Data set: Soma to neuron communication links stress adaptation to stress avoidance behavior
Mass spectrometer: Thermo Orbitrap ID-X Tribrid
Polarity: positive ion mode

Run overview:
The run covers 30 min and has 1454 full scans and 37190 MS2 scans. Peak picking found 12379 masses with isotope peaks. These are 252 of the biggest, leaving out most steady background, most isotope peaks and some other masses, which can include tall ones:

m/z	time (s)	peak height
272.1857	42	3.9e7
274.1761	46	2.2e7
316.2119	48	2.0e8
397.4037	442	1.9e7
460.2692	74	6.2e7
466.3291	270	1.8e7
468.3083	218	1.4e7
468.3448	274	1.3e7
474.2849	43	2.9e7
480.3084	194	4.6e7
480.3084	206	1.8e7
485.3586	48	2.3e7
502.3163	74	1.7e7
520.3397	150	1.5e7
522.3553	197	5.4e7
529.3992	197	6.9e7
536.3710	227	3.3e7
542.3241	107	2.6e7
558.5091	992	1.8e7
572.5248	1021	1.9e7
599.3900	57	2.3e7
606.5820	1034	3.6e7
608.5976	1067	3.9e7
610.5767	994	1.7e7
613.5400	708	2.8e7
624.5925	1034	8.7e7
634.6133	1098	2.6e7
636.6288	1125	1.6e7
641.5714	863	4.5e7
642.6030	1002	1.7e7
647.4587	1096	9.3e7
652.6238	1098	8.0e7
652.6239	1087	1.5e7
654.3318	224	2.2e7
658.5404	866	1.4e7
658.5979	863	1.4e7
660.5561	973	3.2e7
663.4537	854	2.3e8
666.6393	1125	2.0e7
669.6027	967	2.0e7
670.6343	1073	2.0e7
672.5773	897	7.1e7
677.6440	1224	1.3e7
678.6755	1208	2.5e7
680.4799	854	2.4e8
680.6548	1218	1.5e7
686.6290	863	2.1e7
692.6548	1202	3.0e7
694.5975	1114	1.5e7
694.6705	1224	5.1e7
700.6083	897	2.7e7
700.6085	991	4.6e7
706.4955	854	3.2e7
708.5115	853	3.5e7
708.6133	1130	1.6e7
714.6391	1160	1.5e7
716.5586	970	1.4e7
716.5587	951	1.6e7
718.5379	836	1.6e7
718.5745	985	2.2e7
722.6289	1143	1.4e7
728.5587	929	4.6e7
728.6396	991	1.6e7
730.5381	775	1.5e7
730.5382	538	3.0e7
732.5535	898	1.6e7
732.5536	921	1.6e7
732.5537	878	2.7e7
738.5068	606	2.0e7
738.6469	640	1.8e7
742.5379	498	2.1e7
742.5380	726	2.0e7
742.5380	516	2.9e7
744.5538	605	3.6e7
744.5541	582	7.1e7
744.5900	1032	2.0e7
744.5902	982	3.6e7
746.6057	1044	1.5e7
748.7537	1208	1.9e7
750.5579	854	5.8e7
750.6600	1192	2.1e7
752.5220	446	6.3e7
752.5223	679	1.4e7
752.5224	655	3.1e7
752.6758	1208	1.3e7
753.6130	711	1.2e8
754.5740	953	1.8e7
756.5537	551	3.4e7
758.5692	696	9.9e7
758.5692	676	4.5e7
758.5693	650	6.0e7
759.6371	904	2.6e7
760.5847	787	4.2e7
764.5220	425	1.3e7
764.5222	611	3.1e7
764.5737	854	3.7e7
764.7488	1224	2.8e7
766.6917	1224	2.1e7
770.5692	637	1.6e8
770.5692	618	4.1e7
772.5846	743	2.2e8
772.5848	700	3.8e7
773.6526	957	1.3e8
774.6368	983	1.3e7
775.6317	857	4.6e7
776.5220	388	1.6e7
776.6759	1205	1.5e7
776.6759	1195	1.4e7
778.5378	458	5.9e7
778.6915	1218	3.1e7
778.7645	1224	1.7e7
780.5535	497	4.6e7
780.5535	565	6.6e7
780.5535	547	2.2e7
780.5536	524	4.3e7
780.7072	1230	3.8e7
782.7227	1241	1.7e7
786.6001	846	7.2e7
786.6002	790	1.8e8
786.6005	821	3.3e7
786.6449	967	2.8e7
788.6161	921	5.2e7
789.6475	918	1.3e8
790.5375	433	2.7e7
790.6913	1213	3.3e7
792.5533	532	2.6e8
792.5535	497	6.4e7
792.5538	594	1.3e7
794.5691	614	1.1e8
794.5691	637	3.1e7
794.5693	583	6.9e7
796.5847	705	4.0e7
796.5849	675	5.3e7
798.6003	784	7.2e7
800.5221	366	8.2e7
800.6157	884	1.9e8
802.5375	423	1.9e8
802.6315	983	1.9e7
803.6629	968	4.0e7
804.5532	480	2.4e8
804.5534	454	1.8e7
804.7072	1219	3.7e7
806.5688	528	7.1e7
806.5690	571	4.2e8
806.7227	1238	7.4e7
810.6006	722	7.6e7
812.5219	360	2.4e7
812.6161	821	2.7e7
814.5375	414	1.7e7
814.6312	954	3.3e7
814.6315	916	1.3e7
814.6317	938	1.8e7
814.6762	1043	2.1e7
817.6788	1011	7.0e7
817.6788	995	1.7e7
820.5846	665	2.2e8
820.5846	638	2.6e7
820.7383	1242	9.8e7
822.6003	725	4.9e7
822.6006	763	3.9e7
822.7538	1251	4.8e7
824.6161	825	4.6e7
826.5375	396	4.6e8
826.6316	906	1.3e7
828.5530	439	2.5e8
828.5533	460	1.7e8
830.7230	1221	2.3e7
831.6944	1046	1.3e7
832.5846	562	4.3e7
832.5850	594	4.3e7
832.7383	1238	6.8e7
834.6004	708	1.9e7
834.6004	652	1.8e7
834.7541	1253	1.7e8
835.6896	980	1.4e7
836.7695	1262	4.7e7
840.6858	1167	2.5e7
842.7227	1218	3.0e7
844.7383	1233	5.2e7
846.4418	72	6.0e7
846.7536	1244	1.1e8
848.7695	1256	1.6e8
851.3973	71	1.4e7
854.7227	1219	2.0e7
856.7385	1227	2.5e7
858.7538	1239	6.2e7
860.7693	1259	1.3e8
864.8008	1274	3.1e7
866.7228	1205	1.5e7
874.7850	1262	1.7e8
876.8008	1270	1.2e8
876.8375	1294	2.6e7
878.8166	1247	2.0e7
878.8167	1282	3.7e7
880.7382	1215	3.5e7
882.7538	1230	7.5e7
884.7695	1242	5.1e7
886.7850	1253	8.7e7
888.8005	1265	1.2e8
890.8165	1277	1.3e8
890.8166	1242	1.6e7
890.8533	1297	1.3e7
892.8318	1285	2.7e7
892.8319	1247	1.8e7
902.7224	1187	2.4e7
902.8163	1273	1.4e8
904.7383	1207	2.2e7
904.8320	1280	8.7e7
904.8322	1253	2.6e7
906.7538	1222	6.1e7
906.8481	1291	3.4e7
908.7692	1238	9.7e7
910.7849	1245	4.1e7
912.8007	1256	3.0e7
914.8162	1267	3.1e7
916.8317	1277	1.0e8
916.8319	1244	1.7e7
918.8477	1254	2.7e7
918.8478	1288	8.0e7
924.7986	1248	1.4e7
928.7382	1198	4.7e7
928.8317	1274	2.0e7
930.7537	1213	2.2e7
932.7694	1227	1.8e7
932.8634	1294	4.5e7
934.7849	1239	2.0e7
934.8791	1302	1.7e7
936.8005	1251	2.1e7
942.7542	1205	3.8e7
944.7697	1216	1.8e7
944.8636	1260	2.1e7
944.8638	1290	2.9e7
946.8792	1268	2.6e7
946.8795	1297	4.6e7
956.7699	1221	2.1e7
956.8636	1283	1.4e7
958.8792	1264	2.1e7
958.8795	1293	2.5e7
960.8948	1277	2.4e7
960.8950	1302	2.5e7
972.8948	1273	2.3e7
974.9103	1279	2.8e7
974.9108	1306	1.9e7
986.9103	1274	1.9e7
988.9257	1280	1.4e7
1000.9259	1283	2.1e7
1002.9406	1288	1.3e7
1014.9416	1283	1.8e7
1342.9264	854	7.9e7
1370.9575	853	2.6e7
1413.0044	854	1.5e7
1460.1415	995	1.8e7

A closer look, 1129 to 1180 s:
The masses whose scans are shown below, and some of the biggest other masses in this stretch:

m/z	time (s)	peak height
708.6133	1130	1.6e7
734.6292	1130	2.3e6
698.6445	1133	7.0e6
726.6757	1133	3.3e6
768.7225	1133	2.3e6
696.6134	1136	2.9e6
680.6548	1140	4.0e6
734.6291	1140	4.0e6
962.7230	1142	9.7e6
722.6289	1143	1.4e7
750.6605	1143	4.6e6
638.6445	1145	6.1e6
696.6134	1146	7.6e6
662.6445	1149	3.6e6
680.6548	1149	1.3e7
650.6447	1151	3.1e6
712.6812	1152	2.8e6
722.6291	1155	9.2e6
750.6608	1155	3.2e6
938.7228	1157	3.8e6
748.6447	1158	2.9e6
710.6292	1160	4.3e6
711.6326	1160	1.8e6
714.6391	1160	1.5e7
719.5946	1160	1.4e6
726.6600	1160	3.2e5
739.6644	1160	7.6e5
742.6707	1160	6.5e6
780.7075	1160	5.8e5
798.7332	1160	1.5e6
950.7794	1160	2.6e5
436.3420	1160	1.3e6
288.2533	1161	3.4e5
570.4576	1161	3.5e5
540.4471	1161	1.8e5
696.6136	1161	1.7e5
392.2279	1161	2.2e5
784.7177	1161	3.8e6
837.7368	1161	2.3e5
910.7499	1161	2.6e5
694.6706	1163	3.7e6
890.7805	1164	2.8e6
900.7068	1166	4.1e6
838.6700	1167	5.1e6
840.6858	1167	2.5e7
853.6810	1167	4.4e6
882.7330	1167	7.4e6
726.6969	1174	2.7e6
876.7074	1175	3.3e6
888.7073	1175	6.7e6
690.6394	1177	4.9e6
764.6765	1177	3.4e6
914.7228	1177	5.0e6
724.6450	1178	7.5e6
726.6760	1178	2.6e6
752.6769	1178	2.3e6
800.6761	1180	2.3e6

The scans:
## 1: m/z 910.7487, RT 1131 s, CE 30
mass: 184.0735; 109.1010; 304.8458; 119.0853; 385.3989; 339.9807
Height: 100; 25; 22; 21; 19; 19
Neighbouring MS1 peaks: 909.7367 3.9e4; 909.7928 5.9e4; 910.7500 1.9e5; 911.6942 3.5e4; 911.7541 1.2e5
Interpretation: Low-mass fragments fit 119.0853 C9H11+, 109.1010 C8H13+.

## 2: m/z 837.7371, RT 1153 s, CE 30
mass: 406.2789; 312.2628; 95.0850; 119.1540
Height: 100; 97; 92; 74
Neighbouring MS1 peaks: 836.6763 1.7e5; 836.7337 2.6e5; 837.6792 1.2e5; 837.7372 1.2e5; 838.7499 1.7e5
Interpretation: Best ion formula, uncertain: C51H98NO7+. The selected precursor is its M+1 isotope peak.

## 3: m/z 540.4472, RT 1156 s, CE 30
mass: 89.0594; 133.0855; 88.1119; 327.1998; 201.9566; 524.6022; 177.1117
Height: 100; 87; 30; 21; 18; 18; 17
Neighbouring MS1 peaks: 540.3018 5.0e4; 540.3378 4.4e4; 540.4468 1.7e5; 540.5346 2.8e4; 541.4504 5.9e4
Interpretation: The ion is C28H62NO8+. Class: Organooxygen compounds.

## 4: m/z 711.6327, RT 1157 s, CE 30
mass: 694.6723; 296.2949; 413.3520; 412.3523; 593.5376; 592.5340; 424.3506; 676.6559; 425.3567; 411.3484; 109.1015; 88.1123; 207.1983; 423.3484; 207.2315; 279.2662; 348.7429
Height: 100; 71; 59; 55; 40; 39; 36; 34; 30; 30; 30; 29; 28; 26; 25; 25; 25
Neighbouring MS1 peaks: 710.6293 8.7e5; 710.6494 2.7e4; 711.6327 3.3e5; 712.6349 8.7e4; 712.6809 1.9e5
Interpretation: The ion is C43H84NO6+. The selected precursor is its M+1 isotope peak.

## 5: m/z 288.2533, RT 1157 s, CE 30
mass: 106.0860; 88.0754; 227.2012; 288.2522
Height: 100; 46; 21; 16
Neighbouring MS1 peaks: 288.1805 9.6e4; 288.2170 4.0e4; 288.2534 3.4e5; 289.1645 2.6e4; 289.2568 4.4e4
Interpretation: [M+H]+ of C16H33NO3: Lauryl diethanolamide, CCCCCCCCCCCC(=O)N(CCO)CCO, or an isomer much like it. Class: Fatty Acyls.
Peak assignments: 88.0754: C4H10NO+ | 106.0860: C4H12NO2+ | 288.2522: C16H34NO3+ (precursor)
Structure candidates for C16H33NO3 [M+H]+, most likely first: Lauryl diethanolamide, CCCCCCCCCCCC(=O)N(CCO)CCO: 0.16 | not listed: 0.84

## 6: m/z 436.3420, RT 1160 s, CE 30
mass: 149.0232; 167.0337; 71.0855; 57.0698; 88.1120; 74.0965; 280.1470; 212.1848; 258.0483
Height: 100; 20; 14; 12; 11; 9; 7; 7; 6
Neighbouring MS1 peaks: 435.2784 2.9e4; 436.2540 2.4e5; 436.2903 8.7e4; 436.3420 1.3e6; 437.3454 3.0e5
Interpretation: Likely formula C26H42O4 ([M+NH4]+, ion C26H46NO4+). Class: Benzene and substituted derivatives.
Peak assignments: 57.0698: C4H9+ | 71.0855: C5H11+ | 149.0232: C8H5O3+ | 167.0337: C8H7O4+
Structure candidates for C26H42O4 [M+NH4]+, most likely first: Dinonyl phthalate, CCCCCCCCCOC(=O)c1ccccc1C(=O)OCCCCCCCCC: 0.11 | Octyl decyl phthalate, CCCCCCCCCCOC(=O)c1ccccc1C(=O)OCCCCCCCC: 0.05 | 1-O-heptyl 2-O-undecyl benzene-1,2-dicarboxylate, CCCCCCCCCCCOC(=O)c1ccccc1C(=O)OCCCCCCC: 0.04 | bis(2-ethylheptyl) benzene-1,2-dicarboxylate, CCCCCC(CC)COC(=O)c1ccccc1C(=O)OCC(CC)CCCCC: 0.03 | not listed: 0.77

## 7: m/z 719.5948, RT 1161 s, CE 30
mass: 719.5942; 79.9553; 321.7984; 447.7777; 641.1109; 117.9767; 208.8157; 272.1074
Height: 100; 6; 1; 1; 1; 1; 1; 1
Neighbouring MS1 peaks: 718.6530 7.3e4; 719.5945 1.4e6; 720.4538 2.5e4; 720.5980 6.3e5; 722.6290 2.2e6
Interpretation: Best ion formula, uncertain: C46H80NaO4+. This ion alone may not settle the call.

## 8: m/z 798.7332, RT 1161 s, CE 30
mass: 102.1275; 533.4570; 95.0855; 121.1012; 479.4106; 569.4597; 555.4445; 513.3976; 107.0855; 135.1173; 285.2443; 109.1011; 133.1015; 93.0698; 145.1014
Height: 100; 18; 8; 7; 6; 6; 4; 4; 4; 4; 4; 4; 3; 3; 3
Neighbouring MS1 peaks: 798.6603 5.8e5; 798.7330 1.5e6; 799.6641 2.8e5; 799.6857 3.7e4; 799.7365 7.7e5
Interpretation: Low-mass fragments fit 121.1012 C9H13+, 102.1275 C6H16N+, 95.0855 C7H11+.

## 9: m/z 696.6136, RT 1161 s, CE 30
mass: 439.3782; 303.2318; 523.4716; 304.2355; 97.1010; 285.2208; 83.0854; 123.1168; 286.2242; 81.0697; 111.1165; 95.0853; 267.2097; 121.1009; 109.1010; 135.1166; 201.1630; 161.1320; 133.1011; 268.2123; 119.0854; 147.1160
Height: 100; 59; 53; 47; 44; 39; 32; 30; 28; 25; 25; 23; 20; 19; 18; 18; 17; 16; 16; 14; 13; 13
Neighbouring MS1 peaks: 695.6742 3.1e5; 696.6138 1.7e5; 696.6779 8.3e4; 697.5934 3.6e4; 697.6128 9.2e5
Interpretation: Low-mass fragments fit 161.1320 C12H17+, 135.1166 C10H15+, 133.1011 C10H13+, 123.1168 C9H15+, 121.1009 C9H13+, 119.0854 C9H11+, 111.1165 C8H15+, 109.1010 C8H13+, 97.1010 C7H13+, 95.0853 C7H11+, 83.0854 C6H11+, 81.0697 C6H9+.

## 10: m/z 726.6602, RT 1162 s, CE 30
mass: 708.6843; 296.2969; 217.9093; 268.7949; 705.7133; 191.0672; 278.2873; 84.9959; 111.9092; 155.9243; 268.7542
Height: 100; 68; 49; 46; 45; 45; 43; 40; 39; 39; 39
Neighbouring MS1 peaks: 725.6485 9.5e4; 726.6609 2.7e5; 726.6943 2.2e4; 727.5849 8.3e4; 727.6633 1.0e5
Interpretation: Best ion formula, uncertain: C44H88NO6+. This scan alone may not settle the call. Much of the strong signal is not assigned to this ion.

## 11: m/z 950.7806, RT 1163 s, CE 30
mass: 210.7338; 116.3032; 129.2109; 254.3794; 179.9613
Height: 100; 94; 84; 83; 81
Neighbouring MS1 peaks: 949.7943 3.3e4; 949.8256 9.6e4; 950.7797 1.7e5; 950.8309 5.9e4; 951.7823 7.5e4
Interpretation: The ion is C58H105NNaO7+. This ion alone may not settle the call. Much of the strong signal is not assigned to this ion.

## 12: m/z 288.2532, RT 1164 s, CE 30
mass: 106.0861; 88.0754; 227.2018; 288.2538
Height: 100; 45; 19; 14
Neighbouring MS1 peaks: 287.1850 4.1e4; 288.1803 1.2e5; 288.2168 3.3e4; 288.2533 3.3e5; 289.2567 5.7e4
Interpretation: [M+H]+ of C16H33NO3: Lauryl diethanolamide, CCCCCCCCCCCC(=O)N(CCO)CCO, or an isomer much like it. Class: Fatty Acyls.
Peak assignments: 88.0754: C4H10NO+ | 106.0861: C4H12NO2+ | 288.2538: C16H34NO3+ (precursor)
Structure candidates for C16H33NO3 [M+H]+, most likely first: Lauryl diethanolamide, CCCCCCCCCCCC(=O)N(CCO)CCO: 0.16 | not listed: 0.84

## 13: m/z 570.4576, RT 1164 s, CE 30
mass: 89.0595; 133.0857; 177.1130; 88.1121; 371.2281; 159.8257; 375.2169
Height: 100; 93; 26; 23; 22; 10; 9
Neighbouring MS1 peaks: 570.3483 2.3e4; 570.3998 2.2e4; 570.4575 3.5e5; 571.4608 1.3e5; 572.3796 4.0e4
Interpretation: The ion is C29H64NO9+. Class: Organooxygen compounds.
Peak assignments: 89.0595: C4H9O2+ | 133.0857: C6H13O3+

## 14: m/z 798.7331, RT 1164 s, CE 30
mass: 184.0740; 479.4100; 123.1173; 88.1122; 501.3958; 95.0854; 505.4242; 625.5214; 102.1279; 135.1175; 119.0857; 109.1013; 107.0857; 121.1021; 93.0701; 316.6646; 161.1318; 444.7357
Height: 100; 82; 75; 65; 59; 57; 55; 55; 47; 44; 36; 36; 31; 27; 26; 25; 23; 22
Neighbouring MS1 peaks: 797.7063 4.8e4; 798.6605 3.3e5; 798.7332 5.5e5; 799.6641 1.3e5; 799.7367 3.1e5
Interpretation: Low-mass fragments fit 161.1318 C12H17+, 119.0857 C9H11+, 109.1013 C8H13+, 107.0857 C8H11+, 102.1279 C6H16N+, 95.0854 C7H11+, 93.0701 C7H9+, 88.1122 C5H14N+.

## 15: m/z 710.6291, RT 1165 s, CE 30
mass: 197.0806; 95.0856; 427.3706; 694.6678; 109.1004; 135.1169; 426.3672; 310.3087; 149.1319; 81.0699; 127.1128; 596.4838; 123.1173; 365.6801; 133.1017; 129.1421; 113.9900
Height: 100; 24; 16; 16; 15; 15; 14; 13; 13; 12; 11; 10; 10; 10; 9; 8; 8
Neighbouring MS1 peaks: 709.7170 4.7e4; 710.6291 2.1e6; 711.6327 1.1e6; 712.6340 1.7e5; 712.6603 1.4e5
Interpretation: Likely formula C43H80O6 ([M+NH4]+, ion C43H84NO6+). Class: Glycerolipids. This scan alone may not settle the call.
Peak assignments: 81.0699: C6H9+ | 95.0856: C7H11+ | 109.1004: C8H13+ | 123.1173: C9H15+ | 133.1017: C10H13+ | 135.1169: C10H15+ | 149.1319: C11H17+ | 197.0806: C10H13O4+

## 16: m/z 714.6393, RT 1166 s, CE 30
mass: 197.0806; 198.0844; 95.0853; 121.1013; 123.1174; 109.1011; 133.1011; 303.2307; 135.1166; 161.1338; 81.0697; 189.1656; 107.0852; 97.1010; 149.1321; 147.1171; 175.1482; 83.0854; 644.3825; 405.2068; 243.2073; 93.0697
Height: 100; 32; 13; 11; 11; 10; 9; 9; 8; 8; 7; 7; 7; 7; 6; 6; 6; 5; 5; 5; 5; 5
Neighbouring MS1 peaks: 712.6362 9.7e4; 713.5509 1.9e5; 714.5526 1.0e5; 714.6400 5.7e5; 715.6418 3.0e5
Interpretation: Best ion formula, uncertain: C46H84NO4+.
Peak assignments: 81.0697: C6H9+ | 83.0854: C6H11+ | 93.0697: C7H9+ | 95.0853: C7H11+ | 97.1010: C7H13+ | 107.0852: C8H11+ | 109.1011: C8H13+ | 121.1013: C9H13+ | 123.1174: C9H15+ | 133.1011: C10H13+ | 135.1166: C10H15+ | 147.1171: C11H15+ | 149.1321: C11H17+ | 175.1482: C13H19+ | 197.0806: C10H13O4+ | 303.2307: C20H31O2+

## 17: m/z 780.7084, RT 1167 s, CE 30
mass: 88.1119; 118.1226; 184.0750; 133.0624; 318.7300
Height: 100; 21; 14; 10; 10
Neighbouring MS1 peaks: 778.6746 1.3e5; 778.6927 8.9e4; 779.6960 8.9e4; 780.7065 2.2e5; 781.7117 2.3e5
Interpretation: Best ion formula, uncertain: C48H94NO6+.
Peak assignments: 184.0750: C12H10NO+

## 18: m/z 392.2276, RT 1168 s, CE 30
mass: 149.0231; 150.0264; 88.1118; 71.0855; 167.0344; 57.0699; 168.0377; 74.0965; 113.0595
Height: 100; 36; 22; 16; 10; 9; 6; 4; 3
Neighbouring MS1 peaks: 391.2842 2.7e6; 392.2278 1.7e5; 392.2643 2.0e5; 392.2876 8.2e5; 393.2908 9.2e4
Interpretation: Best ion formula, uncertain: C18H34NO8+. This ion alone may not settle the call. The spectrum may be mixed.
Peak assignments: 57.0699: C4H9+ | 71.0855: C5H11+ | 88.1118: C5H14N+ | 149.0231: C8H5O3+ | 167.0344: C8H7O4+

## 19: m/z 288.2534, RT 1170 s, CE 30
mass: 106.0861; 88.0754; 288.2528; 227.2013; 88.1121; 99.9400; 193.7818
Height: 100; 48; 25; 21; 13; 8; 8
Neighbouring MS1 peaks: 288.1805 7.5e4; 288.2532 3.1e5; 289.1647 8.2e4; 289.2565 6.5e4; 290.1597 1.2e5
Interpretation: [M+H]+ of C16H33NO3: Lauryl diethanolamide, CCCCCCCCCCCC(=O)N(CCO)CCO, or an isomer much like it. Class: Fatty Acyls.
Peak assignments: 88.0754: C4H10NO+ | 88.1121: C5H14N+ | 106.0861: C4H12NO2+ | 288.2528: C16H34NO3+ (precursor)
Structure candidates for C16H33NO3 [M+H]+, most likely first: Lauryl diethanolamide, CCCCCCCCCCCC(=O)N(CCO)CCO: 0.16 | not listed: 0.84

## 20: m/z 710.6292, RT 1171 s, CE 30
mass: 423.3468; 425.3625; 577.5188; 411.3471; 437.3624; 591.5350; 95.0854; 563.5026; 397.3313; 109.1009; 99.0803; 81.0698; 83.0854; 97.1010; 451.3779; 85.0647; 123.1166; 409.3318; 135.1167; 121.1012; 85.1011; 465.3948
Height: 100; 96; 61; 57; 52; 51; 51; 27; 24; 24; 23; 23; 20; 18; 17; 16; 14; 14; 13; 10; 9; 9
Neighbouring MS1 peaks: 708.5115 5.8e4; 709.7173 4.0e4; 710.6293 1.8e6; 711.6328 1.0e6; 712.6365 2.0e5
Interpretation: [M+NH4]+ of TG 40:1, C43H80O6 (rule-based lipid annotation).
Peak assignments: 81.0698: C6H9+ | 83.0854: C6H11+ | 85.0647: C5H9O+ | 85.1011: C6H13+ | 95.0854: C7H11+ | 97.1010: C7H13+ | 99.0803: C6H11O+ | 109.1009: C8H13+ | 121.1012: C9H13+ | 123.1166: C9H15+ | 135.1167: C10H15+ | 397.3313: C24H45O4+ | 411.3471: C25H47O4+ | 423.3468: C26H47O4+ | 425.3625: C26H49O4+ | 437.3624: C27H49O4+ | 451.3779: C28H51O4+ | 563.5026: C36H67O4+ | 577.5188: C37H69O4+ | 591.5350: C38H71O4+

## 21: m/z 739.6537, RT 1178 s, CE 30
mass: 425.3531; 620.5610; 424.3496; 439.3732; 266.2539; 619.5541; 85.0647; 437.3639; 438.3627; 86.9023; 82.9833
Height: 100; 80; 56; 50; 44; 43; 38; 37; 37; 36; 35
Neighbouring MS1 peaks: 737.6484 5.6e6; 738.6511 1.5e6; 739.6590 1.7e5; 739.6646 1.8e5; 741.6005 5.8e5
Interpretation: Best ion formula, uncertain: C44H87N2O6+. This ion alone may not settle the call. The spectrum may be mixed.

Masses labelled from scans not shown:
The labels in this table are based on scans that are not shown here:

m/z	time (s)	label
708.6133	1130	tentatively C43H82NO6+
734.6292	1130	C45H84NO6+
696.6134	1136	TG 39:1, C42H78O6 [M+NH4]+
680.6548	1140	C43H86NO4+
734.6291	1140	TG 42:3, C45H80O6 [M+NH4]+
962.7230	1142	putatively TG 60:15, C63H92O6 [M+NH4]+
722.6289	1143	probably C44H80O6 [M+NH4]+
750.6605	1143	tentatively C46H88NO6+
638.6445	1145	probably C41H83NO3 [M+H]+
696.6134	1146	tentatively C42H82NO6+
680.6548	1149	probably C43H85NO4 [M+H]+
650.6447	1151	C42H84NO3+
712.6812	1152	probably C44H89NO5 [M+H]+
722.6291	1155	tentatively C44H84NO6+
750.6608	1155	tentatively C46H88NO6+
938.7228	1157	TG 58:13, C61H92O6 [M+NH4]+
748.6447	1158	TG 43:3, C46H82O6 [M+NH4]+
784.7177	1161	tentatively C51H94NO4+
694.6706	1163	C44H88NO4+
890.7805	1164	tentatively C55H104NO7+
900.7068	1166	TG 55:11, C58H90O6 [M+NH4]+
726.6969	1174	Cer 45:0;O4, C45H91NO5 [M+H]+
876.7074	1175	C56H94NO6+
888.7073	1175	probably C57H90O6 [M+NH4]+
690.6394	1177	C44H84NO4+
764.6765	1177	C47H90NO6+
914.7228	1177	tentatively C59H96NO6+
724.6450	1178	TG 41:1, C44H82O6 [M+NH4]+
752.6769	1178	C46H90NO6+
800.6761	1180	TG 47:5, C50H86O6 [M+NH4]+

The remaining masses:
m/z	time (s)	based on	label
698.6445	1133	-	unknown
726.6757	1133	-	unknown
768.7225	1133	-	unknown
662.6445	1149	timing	probably [M+H-H2O]+ of the molecule that gives 680.6548 (C43H85NO4)
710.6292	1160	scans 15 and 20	TG 40:1, C43H80O6 [M+NH4]+
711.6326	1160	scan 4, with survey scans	probably an isotope peak of 710.6292
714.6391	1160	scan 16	tentatively C46H84NO4+
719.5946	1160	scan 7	tentatively C46H80NaO4+
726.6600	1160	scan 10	tentatively C44H88NO6+ (the spectrum may be mixed)
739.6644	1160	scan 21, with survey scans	probably an isotope peak of 738.6608, and not the ion that its scan alone suggests
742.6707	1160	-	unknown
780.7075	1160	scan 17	tentatively C48H94NO6+
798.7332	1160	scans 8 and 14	unknown
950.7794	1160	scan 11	probably C58H105NNaO7+ (the spectrum may be mixed)
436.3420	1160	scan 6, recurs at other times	probably C26H42O4 [M+NH4]+ (perhaps background, or a peak's tail)
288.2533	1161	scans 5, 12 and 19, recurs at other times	Lauryl diethanolamide or an isomer, C16H33NO3 [M+H]+, usually a lab contaminant (perhaps background, or a peak's tail)
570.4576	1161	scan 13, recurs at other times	C29H64NO9+ (perhaps background, or a peak's tail)
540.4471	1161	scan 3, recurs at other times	C28H62NO8+ (perhaps background, or a peak's tail)
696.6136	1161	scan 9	unknown
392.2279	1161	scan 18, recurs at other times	tentatively C18H34NO8+ (the spectrum may be mixed) (perhaps background, or a peak's tail)
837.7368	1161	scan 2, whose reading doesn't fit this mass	unknown
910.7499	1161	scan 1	unknown
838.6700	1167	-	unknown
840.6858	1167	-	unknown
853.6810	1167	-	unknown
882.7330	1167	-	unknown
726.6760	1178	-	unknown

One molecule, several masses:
- At 1149 s, 2 masses probably come from one molecule, C43H85NO4: 680.6548 [M+H]+ and 662.6445 [M+H-H2O]+.